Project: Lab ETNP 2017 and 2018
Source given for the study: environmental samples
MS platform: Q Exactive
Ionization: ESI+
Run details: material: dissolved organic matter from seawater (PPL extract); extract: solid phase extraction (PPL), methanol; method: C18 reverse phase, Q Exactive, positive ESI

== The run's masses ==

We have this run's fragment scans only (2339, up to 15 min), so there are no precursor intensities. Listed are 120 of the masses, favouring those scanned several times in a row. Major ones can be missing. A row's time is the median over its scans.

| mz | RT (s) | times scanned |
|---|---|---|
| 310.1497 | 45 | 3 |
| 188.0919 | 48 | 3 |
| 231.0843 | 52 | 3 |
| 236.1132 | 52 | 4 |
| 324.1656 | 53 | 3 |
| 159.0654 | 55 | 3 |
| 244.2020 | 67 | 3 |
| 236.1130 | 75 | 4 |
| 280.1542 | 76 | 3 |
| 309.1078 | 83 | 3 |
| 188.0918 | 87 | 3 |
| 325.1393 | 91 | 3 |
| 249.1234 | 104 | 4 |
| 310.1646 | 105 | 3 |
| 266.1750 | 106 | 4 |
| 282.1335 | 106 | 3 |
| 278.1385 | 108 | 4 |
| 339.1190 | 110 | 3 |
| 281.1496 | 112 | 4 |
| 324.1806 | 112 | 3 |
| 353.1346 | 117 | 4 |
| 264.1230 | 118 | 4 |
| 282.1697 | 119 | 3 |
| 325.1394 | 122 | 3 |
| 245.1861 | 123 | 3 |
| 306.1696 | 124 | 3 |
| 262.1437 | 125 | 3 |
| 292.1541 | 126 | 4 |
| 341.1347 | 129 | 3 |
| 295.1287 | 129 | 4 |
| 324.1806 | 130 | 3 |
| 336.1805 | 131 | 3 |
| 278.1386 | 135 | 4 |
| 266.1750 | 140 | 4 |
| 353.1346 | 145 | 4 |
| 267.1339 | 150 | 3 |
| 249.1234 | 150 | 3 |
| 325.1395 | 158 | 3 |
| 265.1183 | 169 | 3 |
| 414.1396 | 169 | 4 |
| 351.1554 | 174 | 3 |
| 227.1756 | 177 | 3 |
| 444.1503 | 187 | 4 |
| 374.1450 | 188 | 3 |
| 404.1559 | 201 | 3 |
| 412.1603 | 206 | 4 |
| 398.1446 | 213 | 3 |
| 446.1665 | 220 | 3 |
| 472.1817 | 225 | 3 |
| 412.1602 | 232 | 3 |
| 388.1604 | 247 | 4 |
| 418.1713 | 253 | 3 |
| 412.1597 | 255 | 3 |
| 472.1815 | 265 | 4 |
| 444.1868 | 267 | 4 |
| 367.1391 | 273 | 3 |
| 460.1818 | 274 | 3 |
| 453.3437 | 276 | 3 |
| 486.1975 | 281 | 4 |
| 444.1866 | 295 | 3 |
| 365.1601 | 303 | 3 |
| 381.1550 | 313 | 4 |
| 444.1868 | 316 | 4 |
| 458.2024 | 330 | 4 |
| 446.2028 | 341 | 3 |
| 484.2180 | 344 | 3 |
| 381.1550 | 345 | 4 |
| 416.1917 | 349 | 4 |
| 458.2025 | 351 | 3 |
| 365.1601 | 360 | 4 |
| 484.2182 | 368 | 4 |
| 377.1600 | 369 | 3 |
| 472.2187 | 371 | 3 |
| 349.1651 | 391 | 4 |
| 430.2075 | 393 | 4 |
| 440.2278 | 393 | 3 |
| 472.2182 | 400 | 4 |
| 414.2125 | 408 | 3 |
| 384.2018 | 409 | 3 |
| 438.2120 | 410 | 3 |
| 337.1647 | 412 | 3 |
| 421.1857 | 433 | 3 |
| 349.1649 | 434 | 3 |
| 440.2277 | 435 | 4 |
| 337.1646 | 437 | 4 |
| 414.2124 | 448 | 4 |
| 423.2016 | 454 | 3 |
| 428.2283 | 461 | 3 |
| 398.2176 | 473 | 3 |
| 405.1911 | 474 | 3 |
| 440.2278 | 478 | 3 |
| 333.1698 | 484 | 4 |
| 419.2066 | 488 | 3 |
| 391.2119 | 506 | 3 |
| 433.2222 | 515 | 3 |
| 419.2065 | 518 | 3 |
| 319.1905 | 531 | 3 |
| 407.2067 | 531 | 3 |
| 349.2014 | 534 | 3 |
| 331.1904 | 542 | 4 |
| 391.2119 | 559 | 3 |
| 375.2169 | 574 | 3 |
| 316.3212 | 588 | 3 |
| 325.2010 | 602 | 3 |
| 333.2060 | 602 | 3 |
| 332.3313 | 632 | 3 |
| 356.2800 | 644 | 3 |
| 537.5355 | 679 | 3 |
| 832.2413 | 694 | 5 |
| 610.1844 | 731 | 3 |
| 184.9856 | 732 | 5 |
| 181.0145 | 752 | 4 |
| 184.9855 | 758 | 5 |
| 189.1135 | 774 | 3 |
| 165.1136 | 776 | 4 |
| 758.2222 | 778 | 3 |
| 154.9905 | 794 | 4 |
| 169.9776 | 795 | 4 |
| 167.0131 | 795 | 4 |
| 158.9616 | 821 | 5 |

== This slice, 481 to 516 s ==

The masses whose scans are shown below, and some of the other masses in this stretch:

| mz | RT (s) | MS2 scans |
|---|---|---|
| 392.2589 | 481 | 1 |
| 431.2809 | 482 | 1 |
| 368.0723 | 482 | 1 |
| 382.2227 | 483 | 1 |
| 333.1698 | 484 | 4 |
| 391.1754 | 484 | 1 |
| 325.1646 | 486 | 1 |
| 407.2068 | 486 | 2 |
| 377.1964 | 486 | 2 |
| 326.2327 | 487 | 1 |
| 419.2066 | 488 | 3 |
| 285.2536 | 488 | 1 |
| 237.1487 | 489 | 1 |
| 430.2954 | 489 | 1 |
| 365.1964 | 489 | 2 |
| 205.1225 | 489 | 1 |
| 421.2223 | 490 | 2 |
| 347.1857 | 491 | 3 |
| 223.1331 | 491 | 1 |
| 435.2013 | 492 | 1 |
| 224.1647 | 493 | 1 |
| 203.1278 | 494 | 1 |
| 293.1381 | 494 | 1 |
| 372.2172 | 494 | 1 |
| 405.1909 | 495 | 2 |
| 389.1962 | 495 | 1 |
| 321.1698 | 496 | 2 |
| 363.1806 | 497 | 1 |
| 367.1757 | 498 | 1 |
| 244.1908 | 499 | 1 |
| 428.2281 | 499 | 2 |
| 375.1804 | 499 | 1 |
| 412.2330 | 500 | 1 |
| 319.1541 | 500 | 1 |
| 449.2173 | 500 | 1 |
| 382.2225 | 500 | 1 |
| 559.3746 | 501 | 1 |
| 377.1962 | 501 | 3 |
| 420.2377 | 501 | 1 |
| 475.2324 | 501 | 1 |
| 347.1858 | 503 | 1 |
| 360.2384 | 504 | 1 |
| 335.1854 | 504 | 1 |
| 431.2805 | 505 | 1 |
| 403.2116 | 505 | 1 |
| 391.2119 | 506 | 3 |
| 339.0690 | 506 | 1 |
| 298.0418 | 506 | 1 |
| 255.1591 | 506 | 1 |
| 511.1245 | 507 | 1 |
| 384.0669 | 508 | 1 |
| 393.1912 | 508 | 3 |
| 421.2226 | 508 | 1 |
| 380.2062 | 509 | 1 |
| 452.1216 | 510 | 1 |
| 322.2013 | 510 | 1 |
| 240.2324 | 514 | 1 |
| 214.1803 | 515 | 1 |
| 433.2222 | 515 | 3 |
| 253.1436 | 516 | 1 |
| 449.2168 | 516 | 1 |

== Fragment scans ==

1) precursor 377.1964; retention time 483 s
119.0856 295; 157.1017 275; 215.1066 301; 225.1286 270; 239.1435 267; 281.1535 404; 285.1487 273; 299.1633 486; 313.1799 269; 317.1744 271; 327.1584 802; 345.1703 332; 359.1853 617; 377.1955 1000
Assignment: Ion formula C21H29O6+; adduct and structure open. Estimated probability 1.00.
Peaks: 119.0856 = C9H11+ | 157.1017 = C12H13+ | 215.1066 = C14H15O2+ | 225.1286 = C16H17O+ | 239.1435 = C17H19O+ | 281.1535 = C19H21O2+ | 285.1487 = C18H21O3+ (C3H8O3 lost) | 299.1633 = C19H23O3+ (C2H6O3 lost) | 313.1799 = C20H25O3+ (CH2O2 + H2O lost) | 317.1744 = C19H25O4+ (C2H4O2 lost) | 327.1584 = C20H23O4+ | 345.1703 = C20H25O5+ (CH4O lost) | 359.1853 = C21H27O5+ (H2O lost) | 377.1955 = C21H29O6+ precursor

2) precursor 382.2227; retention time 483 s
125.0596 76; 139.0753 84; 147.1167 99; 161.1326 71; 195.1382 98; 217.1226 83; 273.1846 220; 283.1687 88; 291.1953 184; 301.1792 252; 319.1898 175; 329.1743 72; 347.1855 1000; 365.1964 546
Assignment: Likely formula C20H28O6 ([M+NH4]+, ion C20H32NO6+). Estimated probability 1.00.
Peaks: 125.0596 = C7H9O2+ | 139.0753 = C8H11O2+ | 147.1167 = C11H15+ | 161.1326 = C12H17+ | 195.1382 = C12H19O2+ | 217.1226 = C14H17O2+ | 273.1846 = C18H25O2+ | 283.1687 = C19H23O2+ | 291.1953 = C18H27O3+ (C2H5NO3 lost) | 301.1792 = C19H25O3+ | 319.1898 = C19H27O4+ (CH5NO2 lost) | 329.1743 = C20H25O4+ (2 H2O + NH3 lost) | 347.1855 = C20H27O5+ (H2O + NH3 lost) | 365.1964 = C20H29O6+ (NH3 lost)

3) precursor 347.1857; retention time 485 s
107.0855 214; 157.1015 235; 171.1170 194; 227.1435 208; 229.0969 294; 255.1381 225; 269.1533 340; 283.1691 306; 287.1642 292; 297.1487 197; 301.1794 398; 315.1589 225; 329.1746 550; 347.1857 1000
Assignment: Ion formula C20H27O5+; adduct and structure open. Estimated probability 1.00.
Peaks: 107.0855 = C8H11+ | 157.1015 = C12H13+ | 171.1170 = C13H15+ | 227.1435 = C16H19O+ | 255.1381 = C17H19O2+ (C3H8O3 lost) | 269.1533 = C18H21O2+ (C2H6O3 lost) | 283.1691 = C19H23O2+ (CH2O2 + H2O lost) | 287.1642 = C18H23O3+ (C2H4O2 lost) | 297.1487 = C19H21O3+ | 301.1794 = C19H25O3+ (CH2O2 lost) | 315.1589 = C19H23O4+ (CH4O lost) | 329.1746 = C20H25O4+ (H2O lost) | 347.1857 = C20H27O5+ precursor

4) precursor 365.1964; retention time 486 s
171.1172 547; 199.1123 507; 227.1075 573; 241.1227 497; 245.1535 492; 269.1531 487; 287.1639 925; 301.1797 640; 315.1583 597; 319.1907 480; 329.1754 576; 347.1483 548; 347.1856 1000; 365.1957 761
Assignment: Ion formula C20H29O6+; adduct and structure open. Estimated probability 1.00.
Peaks: 171.1172 = C13H15+ | 199.1123 = C14H15O+ | 245.1535 = C16H21O2+ | 269.1531 = C18H21O2+ | 287.1639 = C18H23O3+ (C2H6O3 lost) | 301.1797 = C19H25O3+ (CH2O2 + H2O lost) | 315.1583 = C19H23O4+ | 319.1907 = C19H27O4+ (CH2O2 lost) | 329.1754 = C20H25O4+ (2 H2O lost) | 347.1856 = C20H27O5+ (H2O lost) | 365.1957 = C20H29O6+ precursor

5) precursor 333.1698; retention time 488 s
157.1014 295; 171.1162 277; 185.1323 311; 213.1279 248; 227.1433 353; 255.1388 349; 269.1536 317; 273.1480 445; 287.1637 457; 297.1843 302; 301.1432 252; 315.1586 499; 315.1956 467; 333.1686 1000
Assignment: Ion formula C19H25O5+; adduct and structure open. Estimated probability 1.00.
Peaks: 157.1014 = C12H13+ | 171.1162 = C13H15+ | 185.1323 = C14H17+ | 213.1279 = C15H17O+ | 227.1433 = C16H19O+ | 255.1388 = C17H19O2+ (C2H6O3 lost) | 269.1536 = C18H21O2+ (CH2O2 + H2O lost) | 273.1480 = C17H21O3+ (C2H4O2 lost) | 287.1637 = C18H23O3+ (CH2O2 lost) | 301.1432 = C18H21O4+ (CH4O lost) | 315.1586 = C19H23O4+ (H2O lost) | 333.1686 = C19H25O5+ precursor

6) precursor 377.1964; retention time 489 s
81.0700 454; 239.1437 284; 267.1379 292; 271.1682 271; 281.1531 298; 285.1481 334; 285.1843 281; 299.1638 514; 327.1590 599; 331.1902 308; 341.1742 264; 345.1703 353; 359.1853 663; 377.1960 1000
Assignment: Likely formula C21H28O6 ([M+H]+, ion C21H29O6+). Estimated probability 0.89.
Peaks: 81.0700 = C6H9+ | 239.1437 = C17H19O+ | 267.1379 = C18H19O2+ | 271.1682 = C18H23O2+ | 281.1531 = C19H21O2+ | 285.1481 = C18H21O3+ (C3H8O3 lost) | 285.1843 = C19H25O2+ (C2H4O4 lost) | 299.1638 = C19H23O3+ (C2H6O3 lost) | 327.1590 = C20H23O4+ | 331.1902 = C20H27O4+ (CH2O2 lost) | 341.1742 = C21H25O4+ (2 H2O lost) | 345.1703 = C20H25O5+ (CH4O lost) | 359.1853 = C21H27O5+ (H2O lost) | 377.1960 = C21H29O6+ precursor

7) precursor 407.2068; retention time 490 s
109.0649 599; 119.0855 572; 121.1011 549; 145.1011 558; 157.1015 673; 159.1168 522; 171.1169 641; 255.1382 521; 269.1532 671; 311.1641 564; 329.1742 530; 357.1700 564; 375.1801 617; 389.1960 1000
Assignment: Likely formula C22H30O7 ([M+H]+, ion C22H31O7+). Estimated probability 0.95.
Peaks: 109.0649 = C7H9O+ | 119.0855 = C9H11+ | 121.1011 = C9H13+ | 145.1011 = C11H13+ | 157.1015 = C12H13+ | 159.1168 = C12H15+ | 171.1169 = C13H15+ | 255.1382 = C17H19O2+ | 269.1532 = C18H21O2+ | 311.1641 = C20H23O3+ | 329.1742 = C20H25O4+ (C2H6O3 lost) | 357.1700 = C21H25O5+ | 375.1801 = C21H27O6+ (CH4O lost) | 389.1960 = C22H29O6+ (H2O lost)

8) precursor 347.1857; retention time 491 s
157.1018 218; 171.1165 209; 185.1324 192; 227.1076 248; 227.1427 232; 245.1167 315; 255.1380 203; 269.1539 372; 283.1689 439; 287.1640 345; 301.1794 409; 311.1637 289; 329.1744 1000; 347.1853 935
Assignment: Ion formula C20H27O5+; adduct and structure open. Estimated probability 0.99.
Peaks: 157.1018 = C12H13+ | 171.1165 = C13H15+ | 185.1324 = C14H17+ | 227.1076 = C15H15O2+ | 227.1427 = C16H19O+ | 245.1167 = C15H17O3+ | 255.1380 = C17H19O2+ (C3H8O3 lost) | 269.1539 = C18H21O2+ (C2H6O3 lost) | 283.1689 = C19H23O2+ (CH2O2 + H2O lost) | 287.1640 = C18H23O3+ (C2H4O2 lost) | 301.1794 = C19H25O3+ (CH2O2 lost) | 311.1637 = C20H23O3+ (2 H2O lost) | 329.1744 = C20H25O4+ (H2O lost) | 347.1853 = C20H27O5+ precursor

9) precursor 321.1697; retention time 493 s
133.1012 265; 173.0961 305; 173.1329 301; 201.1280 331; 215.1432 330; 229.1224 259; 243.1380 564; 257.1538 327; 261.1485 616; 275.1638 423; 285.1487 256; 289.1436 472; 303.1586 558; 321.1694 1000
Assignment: Likely formula C18H24O5 ([M+H]+, ion C18H25O5+). Estimated probability 0.86.
Peaks: 133.1012 = C10H13+ | 173.0961 = C12H13O+ | 173.1329 = C13H17+ | 201.1280 = C14H17O+ | 215.1432 = C15H19O+ | 229.1224 = C15H17O2+ (C3H8O3 lost) | 243.1380 = C16H19O2+ (C2H6O3 lost) | 257.1538 = C17H21O2+ (CH2O2 + H2O lost) | 261.1485 = C16H21O3+ (C2H4O2 lost) | 275.1638 = C17H23O3+ (CH2O2 lost) | 285.1487 = C18H21O3+ (2 H2O lost) | 289.1436 = C17H21O4+ (CH4O lost) | 303.1586 = C18H23O4+ (H2O lost) | 321.1694 = C18H25O5+ precursor

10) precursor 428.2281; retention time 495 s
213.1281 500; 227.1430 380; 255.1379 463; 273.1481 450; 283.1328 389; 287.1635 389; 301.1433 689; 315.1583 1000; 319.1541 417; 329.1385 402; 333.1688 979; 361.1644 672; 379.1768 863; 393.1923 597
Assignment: Likely formula C21H30O8 ([M+NH4]+, ion C21H34NO8+). Estimated probability 0.93.
Peaks: 213.1281 = C15H17O+ | 227.1430 = C16H19O+ | 283.1328 = C18H19O3+ | 287.1635 = C18H23O3+ | 301.1433 = C18H21O4+ | 315.1583 = C19H23O4+ | 319.1541 = C18H23O5+ | 329.1385 = C19H21O5+ | 333.1688 = C19H25O5+ | 361.1644 = C20H25O6+ | 379.1768 = C20H27O7+ | 393.1923 = C21H29O7+ (H2O + NH3 lost)

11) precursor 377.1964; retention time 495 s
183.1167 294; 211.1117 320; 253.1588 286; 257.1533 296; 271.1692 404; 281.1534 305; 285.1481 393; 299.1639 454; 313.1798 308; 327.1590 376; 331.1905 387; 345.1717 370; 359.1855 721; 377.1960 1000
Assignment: Ion formula C21H29O6+; adduct and structure open. Estimated probability 1.00. Likely class: Prenol lipids.
Peaks: 183.1167 = C14H15+ | 211.1117 = C15H15O+ | 253.1588 = C18H21O+ | 257.1533 = C17H21O2+ | 271.1692 = C18H23O2+ | 281.1534 = C19H21O2+ | 285.1481 = C18H21O3+ (C3H8O3 lost) | 299.1639 = C19H23O3+ (C2H6O3 lost) | 313.1798 = C20H25O3+ (CH2O2 + H2O lost) | 327.1590 = C20H23O4+ | 331.1905 = C20H27O4+ (CH2O2 lost) | 359.1855 = C21H27O5+ (H2O lost) | 377.1960 = C21H29O6+ precursor

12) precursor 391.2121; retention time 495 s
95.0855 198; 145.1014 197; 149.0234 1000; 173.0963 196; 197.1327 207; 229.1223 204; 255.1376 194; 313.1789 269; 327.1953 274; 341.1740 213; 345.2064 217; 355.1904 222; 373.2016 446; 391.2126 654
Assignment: Ion formula C22H31O6+; adduct and structure open. Estimated probability 1.00. Likely class: Prenol lipids.
Peaks: 95.0855 = C7H11+ | 145.1014 = C11H13+ | 149.0234 = C8H5O3+ | 173.0963 = C12H13O+ | 197.1327 = C15H17+ | 229.1223 = C15H17O2+ | 255.1376 = C17H19O2+ | 313.1789 = C20H25O3+ (C2H6O3 lost) | 327.1953 = C21H27O3+ (CH2O2 + H2O lost) | 341.1740 = C21H25O4+ | 345.2064 = C21H29O4+ (CH2O2 lost) | 355.1904 = C22H27O4+ (2 H2O lost) | 373.2016 = C22H29O5+ (H2O lost) | 391.2126 = C22H31O6+ precursor

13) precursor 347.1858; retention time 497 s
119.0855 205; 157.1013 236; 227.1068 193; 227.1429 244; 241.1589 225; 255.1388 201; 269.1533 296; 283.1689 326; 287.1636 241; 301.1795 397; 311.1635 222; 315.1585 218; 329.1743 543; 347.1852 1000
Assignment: Ion formula C20H27O5+; adduct and structure open. Estimated probability 1.00.
Peaks: 119.0855 = C9H11+ | 157.1013 = C12H13+ | 227.1068 = C15H15O2+ | 227.1429 = C16H19O+ | 241.1589 = C17H21O+ | 255.1388 = C17H19O2+ (C3H8O3 lost) | 269.1533 = C18H21O2+ (C2H6O3 lost) | 283.1689 = C19H23O2+ (CH2O2 + H2O lost) | 287.1636 = C18H23O3+ (C2H4O2 lost) | 301.1795 = C19H25O3+ (CH2O2 lost) | 311.1635 = C20H23O3+ (2 H2O lost) | 315.1585 = C19H23O4+ (CH4O lost) | 329.1743 = C20H25O4+ (H2O lost) | 347.1852 = C20H27O5+ precursor

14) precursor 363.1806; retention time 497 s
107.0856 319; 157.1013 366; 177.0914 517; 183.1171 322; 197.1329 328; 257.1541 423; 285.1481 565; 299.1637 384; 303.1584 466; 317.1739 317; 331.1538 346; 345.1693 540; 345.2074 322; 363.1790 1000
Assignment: Ion formula C20H27O6+; adduct and structure open. Estimated probability 1.00.
Peaks: 107.0856 = C8H11+ | 157.1013 = C12H13+ | 177.0914 = C11H13O2+ | 183.1171 = C14H15+ | 197.1329 = C15H17+ | 257.1541 = C17H21O2+ | 285.1481 = C18H21O3+ (C2H6O3 lost) | 299.1637 = C19H23O3+ (CH2O2 + H2O lost) | 303.1584 = C18H23O4+ (C2H4O2 lost) | 317.1739 = C19H25O4+ (CH2O2 lost) | 331.1538 = C19H23O5+ (CH4O lost) | 345.1693 = C20H25O5+ (H2O lost) | 363.1790 = C20H27O6+ precursor

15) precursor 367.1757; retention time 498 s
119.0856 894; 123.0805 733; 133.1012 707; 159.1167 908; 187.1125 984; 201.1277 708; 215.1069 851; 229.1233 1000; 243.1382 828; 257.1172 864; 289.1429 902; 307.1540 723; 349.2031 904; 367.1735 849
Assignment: Ion formula C19H27O7+; adduct and structure open. Estimated probability 1.00.
Peaks: 119.0856 = C9H11+ | 123.0805 = C8H11O+ | 133.1012 = C10H13+ | 159.1167 = C12H15+ | 187.1125 = C13H15O+ | 201.1277 = C14H17O+ | 215.1069 = C14H15O2+ | 229.1233 = C15H17O2+ | 243.1382 = C16H19O2+ | 257.1172 = C16H17O3+ | 289.1429 = C17H21O4+ (C2H6O3 lost) | 307.1540 = C17H23O5+ (C2H4O2 lost) | 367.1735 = C19H27O7+ precursor

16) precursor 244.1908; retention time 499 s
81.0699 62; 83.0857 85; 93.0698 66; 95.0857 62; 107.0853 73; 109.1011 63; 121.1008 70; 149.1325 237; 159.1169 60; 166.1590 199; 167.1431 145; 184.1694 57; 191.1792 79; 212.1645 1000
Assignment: Likely formula C13H25NO3 ([M+H]+, ion C13H26NO3+). Estimated probability 1.00. Likely class: Fatty Acyls.
Peaks: 81.0699 = C6H9+ | 83.0857 = C6H11+ | 93.0698 = C7H9+ | 95.0857 = C7H11+ | 107.0853 = C8H11+ | 109.1011 = C8H13+ | 121.1008 = C9H13+ | 149.1325 = C11H17+ | 159.1169 = C12H15+ | 166.1590 = C11H20N+ (C2H6O3 lost) | 167.1431 = C11H19O+ (C2H7NO2 lost) | 184.1694 = C11H22NO+ (C2H4O2 lost) | 212.1645 = C12H22NO2+ (CH4O lost)

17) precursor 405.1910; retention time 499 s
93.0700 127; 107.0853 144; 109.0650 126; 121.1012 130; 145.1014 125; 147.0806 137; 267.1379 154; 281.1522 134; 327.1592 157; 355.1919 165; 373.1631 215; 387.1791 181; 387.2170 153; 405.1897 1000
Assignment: Likely formula C22H28O7 ([M+H]+, ion C22H29O7+). Estimated probability 0.83.
Peaks: 93.0700 = C7H9+ | 107.0853 = C8H11+ | 109.0650 = C7H9O+ | 121.1012 = C9H13+ | 145.1014 = C11H13+ | 147.0806 = C10H11O+ | 267.1379 = C18H19O2+ | 327.1592 = C20H23O4+ (C2H6O3 lost) | 373.1631 = C21H25O6+ (CH4O lost) | 387.1791 = C22H27O6+ (H2O lost) | 405.1897 = C22H29O7+ precursor

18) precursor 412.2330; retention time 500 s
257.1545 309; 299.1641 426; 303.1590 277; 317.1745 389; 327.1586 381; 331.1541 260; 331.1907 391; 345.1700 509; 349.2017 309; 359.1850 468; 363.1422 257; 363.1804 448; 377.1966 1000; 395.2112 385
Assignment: Likely formula C21H30O7 ([M+NH4]+, ion C21H34NO7+). Estimated probability 0.96.
Peaks: 299.1641 = C19H23O3+ | 303.1590 = C18H23O4+ | 317.1745 = C19H25O4+ | 327.1586 = C20H23O4+ | 331.1541 = C19H23O5+ | 331.1907 = C20H27O4+ | 345.1700 = C20H25O5+ | 349.2017 = C20H29O5+ (CH5NO2 lost) | 359.1850 = C21H27O5+ (2 H2O + NH3 lost) | 363.1804 = C20H27O6+ | 377.1966 = C21H29O6+ (H2O + NH3 lost)

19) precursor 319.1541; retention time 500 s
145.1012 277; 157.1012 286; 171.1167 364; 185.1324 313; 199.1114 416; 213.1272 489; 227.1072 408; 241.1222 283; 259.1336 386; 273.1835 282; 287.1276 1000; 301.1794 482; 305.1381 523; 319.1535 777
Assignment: Ion formula C18H23O5+; adduct and structure open. Estimated probability 1.00.
Peaks: 145.1012 = C11H13+ | 157.1012 = C12H13+ | 171.1167 = C13H15+ | 185.1324 = C14H17+ | 199.1114 = C14H15O+ | 213.1272 = C15H17O+ | 227.1072 = C15H15O2+ (C3H8O3 lost) | 241.1222 = C16H17O2+ (C2H6O3 lost) | 259.1336 = C16H19O3+ (C2H4O2 lost) | 287.1276 = C17H19O4+ (CH4O lost) | 305.1381 = C17H21O5+ (CH2 lost) | 319.1535 = C18H23O5+ precursor

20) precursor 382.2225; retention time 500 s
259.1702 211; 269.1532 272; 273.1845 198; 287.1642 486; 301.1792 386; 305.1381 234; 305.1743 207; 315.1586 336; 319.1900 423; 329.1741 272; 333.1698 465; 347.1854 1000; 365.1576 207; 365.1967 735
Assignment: Likely formula C20H28O6 ([M+NH4]+, ion C20H32NO6+). Estimated probability 0.97.
Peaks: 259.1702 = C17H23O2+ | 269.1532 = C18H21O2+ | 273.1845 = C18H25O2+ | 287.1642 = C18H23O3+ | 301.1792 = C19H25O3+ | 305.1381 = C17H21O5+ | 305.1743 = C18H25O4+ (C2H7NO2 lost) | 315.1586 = C19H23O4+ | 319.1900 = C19H27O4+ (CH5NO2 lost) | 329.1741 = C20H25O4+ (2 H2O + NH3 lost) | 333.1698 = C19H25O5+ | 347.1854 = C20H27O5+ (H2O + NH3 lost) | 365.1967 = C20H29O6+ (NH3 lost)

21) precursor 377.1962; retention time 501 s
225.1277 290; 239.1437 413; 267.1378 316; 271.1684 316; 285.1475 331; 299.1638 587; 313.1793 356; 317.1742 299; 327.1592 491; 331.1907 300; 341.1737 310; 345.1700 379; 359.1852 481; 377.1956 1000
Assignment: Ion formula C21H29O6+; adduct and structure open. Estimated probability 1.00.
Peaks: 225.1277 = C16H17O+ | 239.1437 = C17H19O+ | 267.1378 = C18H19O2+ | 271.1684 = C18H23O2+ | 285.1475 = C18H21O3+ (C3H8O3 lost) | 299.1638 = C19H23O3+ (C2H6O3 lost) | 313.1793 = C20H25O3+ (CH2O2 + H2O lost) | 317.1742 = C19H25O4+ (C2H4O2 lost) | 327.1592 = C20H23O4+ | 331.1907 = C20H27O4+ (CH2O2 lost) | 341.1737 = C21H25O4+ (2 H2O lost) | 345.1700 = C20H25O5+ (CH4O lost) | 359.1852 = C21H27O5+ (H2O lost) | 377.1956 = C21H29O6+ precursor

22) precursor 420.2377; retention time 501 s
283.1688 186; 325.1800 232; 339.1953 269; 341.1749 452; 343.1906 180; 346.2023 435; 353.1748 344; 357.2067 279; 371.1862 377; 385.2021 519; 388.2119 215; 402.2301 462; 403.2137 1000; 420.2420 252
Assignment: Ion formula C23H34NO6+; adduct and structure open. Estimated probability 0.98.
Peaks: 283.1688 = C19H23O2+ | 325.1800 = C21H25O3+ | 339.1953 = C22H27O3+ | 341.1749 = C21H25O4+ | 343.1906 = C21H27O4+ (C2H7NO2 lost) | 346.2023 = C20H28NO4+ (C3H6O2 lost) | 353.1748 = C22H25O4+ | 357.2067 = C22H29O4+ (CH5NO2 lost) | 371.1862 = C22H27O5+ | 385.2021 = C23H29O5+ (H2O + NH3 lost) | 388.2119 = C22H30NO5+ (CH4O lost) | 403.2137 = C23H31O6+ (NH3 lost) | 420.2420 = C23H34NO6+ precursor

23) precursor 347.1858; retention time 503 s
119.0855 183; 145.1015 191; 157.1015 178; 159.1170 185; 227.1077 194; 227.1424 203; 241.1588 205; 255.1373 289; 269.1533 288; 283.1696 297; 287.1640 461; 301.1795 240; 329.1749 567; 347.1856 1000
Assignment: Ion formula C20H27O5+; adduct and structure open. Estimated probability 1.00.
Peaks: 119.0855 = C9H11+ | 145.1015 = C11H13+ | 157.1015 = C12H13+ | 159.1170 = C12H15+ | 227.1077 = C15H15O2+ | 227.1424 = C16H19O+ | 241.1588 = C17H21O+ | 255.1373 = C17H19O2+ (C3H8O3 lost) | 269.1533 = C18H21O2+ (C2H6O3 lost) | 283.1696 = C19H23O2+ (CH2O2 + H2O lost) | 287.1640 = C18H23O3+ (C2H4O2 lost) | 301.1795 = C19H25O3+ (CH2O2 lost) | 329.1749 = C20H25O4+ (H2O lost) | 347.1856 = C20H27O5+ precursor

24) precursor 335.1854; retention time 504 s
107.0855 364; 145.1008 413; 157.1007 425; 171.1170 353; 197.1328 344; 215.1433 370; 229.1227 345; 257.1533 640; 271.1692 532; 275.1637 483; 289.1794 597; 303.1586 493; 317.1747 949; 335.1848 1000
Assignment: Ion formula C19H27O5+; adduct and structure open. Estimated probability 1.00.
Peaks: 107.0855 = C8H11+ | 145.1008 = C11H13+ | 157.1007 = C12H13+ | 171.1170 = C13H15+ | 197.1328 = C15H17+ | 215.1433 = C15H19O+ | 229.1227 = C15H17O2+ | 257.1533 = C17H21O2+ (C2H6O3 lost) | 271.1692 = C18H23O2+ (CH2O2 + H2O lost) | 275.1637 = C17H23O3+ (C2H4O2 lost) | 289.1794 = C18H25O3+ (CH2O2 lost) | 303.1586 = C18H23O4+ (CH4O lost) | 317.1747 = C19H25O4+ (H2O lost) | 335.1848 = C19H27O5+ precursor

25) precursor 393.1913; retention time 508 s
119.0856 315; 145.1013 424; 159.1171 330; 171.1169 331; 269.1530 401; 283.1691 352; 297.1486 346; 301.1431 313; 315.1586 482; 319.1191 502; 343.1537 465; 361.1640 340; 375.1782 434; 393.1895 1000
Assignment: Likely formula C21H28O7 ([M+H]+, ion C21H29O7+). Estimated probability 0.83.
Peaks: 119.0856 = C9H11+ | 145.1013 = C11H13+ | 159.1171 = C12H15+ | 171.1169 = C13H15+ | 269.1530 = C18H21O2+ | 283.1691 = C19H23O2+ | 297.1486 = C19H21O3+ | 301.1431 = C18H21O4+ (C3H8O3 lost) | 315.1586 = C19H23O4+ (C2H6O3 lost) | 319.1191 = C17H19O6+ (C4H10O lost) | 343.1537 = C20H23O5+ | 361.1640 = C20H25O6+ (CH4O lost) | 393.1895 = C21H29O7+ precursor

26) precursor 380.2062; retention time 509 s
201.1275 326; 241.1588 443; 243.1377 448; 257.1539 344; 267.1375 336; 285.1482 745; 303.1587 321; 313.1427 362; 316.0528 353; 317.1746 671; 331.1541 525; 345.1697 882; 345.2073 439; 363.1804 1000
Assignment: Ion formula C20H30NO6+; adduct and structure open. Estimated probability 1.00.
Peaks: 201.1275 = C14H17O+ | 241.1588 = C17H21O+ | 243.1377 = C16H19O2+ | 257.1539 = C17H21O2+ | 267.1375 = C18H19O2+ | 285.1482 = C18H21O3+ | 303.1587 = C18H23O4+ (C2H7NO2 lost) | 313.1427 = C19H21O4+ | 317.1746 = C19H25O4+ (CH5NO2 lost) | 331.1541 = C19H23O5+ | 345.1697 = C20H25O5+ (H2O + NH3 lost) | 363.1804 = C20H27O6+ (NH3 lost)

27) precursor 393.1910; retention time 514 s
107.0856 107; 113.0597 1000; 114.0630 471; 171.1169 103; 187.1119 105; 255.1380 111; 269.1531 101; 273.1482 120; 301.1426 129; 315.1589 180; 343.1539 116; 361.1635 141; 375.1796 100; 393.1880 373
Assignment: Ion formula C21H29O7+; adduct and structure open. Estimated probability 1.00.
Peaks: 107.0856 = C8H11+ | 113.0597 = C6H9O2+ | 171.1169 = C13H15+ | 187.1119 = C13H15O+ | 255.1380 = C17H19O2+ | 269.1531 = C18H21O2+ | 273.1482 = C17H21O3+ | 301.1426 = C18H21O4+ (C3H8O3 lost) | 315.1589 = C19H23O4+ (C2H6O3 lost) | 343.1539 = C20H23O5+ | 361.1635 = C20H25O6+ (CH4O lost) | 375.1796 = C21H27O6+ (H2O lost) | 393.1880 = C21H29O7+ precursor

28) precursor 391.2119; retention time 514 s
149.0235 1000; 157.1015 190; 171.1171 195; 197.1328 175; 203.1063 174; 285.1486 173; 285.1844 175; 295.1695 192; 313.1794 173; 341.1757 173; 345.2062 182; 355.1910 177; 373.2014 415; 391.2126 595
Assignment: Ion formula C22H31O6+; adduct and structure open. Estimated probability 1.00.
Peaks: 149.0235 = C8H5O3+ | 157.1015 = C12H13+ | 171.1171 = C13H15+ | 197.1328 = C15H17+ | 203.1063 = C13H15O2+ | 285.1486 = C18H21O3+ | 285.1844 = C19H25O2+ | 295.1695 = C20H23O2+ | 313.1794 = C20H25O3+ (C2H6O3 lost) | 341.1757 = C21H25O4+ | 345.2062 = C21H29O4+ (CH2O2 lost) | 355.1910 = C22H27O4+ (2 H2O lost) | 373.2014 = C22H29O5+ (H2O lost) | 391.2126 = C22H31O6+ precursor

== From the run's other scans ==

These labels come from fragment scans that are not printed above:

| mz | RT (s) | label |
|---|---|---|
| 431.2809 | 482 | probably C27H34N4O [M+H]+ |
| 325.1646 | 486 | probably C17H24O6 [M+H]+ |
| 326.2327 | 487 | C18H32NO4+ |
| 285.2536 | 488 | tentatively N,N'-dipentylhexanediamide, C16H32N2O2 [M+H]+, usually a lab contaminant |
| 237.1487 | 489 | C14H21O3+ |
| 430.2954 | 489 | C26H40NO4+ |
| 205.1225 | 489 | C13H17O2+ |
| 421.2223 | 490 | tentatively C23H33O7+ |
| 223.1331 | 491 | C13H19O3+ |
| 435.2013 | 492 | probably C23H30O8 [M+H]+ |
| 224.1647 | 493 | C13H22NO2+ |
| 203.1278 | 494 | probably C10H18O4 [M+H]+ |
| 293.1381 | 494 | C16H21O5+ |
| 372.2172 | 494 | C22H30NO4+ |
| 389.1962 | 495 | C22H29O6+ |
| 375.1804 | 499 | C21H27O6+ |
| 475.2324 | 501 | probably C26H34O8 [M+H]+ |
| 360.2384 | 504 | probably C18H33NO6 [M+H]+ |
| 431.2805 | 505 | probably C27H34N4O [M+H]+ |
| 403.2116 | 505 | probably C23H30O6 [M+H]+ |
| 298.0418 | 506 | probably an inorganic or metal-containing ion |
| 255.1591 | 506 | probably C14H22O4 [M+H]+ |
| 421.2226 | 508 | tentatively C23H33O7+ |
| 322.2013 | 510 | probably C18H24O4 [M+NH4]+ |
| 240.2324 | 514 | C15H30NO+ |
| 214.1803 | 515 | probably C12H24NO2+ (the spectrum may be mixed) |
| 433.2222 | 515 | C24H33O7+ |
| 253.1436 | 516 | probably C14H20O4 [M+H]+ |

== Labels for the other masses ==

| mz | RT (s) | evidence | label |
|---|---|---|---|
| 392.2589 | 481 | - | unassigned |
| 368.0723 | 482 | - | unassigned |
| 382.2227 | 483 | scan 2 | probably C20H28O6 [M+NH4]+ |
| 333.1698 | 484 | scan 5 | C19H25O5+ |
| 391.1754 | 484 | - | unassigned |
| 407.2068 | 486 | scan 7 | probably C22H30O7 [M+H]+ |
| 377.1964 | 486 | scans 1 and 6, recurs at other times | probably C21H28O6 [M+H]+ (perhaps background, or a peak's tail) |
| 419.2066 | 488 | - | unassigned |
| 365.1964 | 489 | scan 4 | C20H29O6+ |
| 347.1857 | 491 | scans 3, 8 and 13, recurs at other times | C20H27O5+ (perhaps background, or a peak's tail) |
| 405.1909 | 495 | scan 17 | probably C22H28O7 [M+H]+ |
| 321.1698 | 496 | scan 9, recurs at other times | probably C18H24O5 [M+H]+ (perhaps background, or a peak's tail) |
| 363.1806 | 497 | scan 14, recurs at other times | C20H27O6+ (perhaps background, or a peak's tail) |
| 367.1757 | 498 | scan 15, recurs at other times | C19H27O7+ (perhaps background, or a peak's tail) |
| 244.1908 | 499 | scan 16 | probably C13H25NO3 [M+H]+ |
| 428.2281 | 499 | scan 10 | probably C21H30O8 [M+NH4]+ |
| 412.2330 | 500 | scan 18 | probably C21H30O7 [M+NH4]+ |
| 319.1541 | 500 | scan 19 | C18H23O5+ |
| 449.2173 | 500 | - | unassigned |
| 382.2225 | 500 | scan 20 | probably C20H28O6 [M+NH4]+ |
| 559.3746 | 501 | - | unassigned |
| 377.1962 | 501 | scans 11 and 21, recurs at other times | C21H29O6+ (perhaps background, or a peak's tail) |
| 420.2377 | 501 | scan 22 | C23H34NO6+ |
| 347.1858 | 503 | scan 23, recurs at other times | C20H27O5+ (perhaps background, or a peak's tail) |
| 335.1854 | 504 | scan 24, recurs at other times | C19H27O5+ (perhaps background, or a peak's tail) |
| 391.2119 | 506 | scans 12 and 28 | C22H31O6+ |
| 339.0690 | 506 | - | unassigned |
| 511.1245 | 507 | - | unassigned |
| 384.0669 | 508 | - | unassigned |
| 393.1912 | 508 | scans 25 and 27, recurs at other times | probably C21H28O7 [M+H]+ (perhaps background, or a peak's tail) |
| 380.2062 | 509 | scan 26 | C20H30NO6+ |
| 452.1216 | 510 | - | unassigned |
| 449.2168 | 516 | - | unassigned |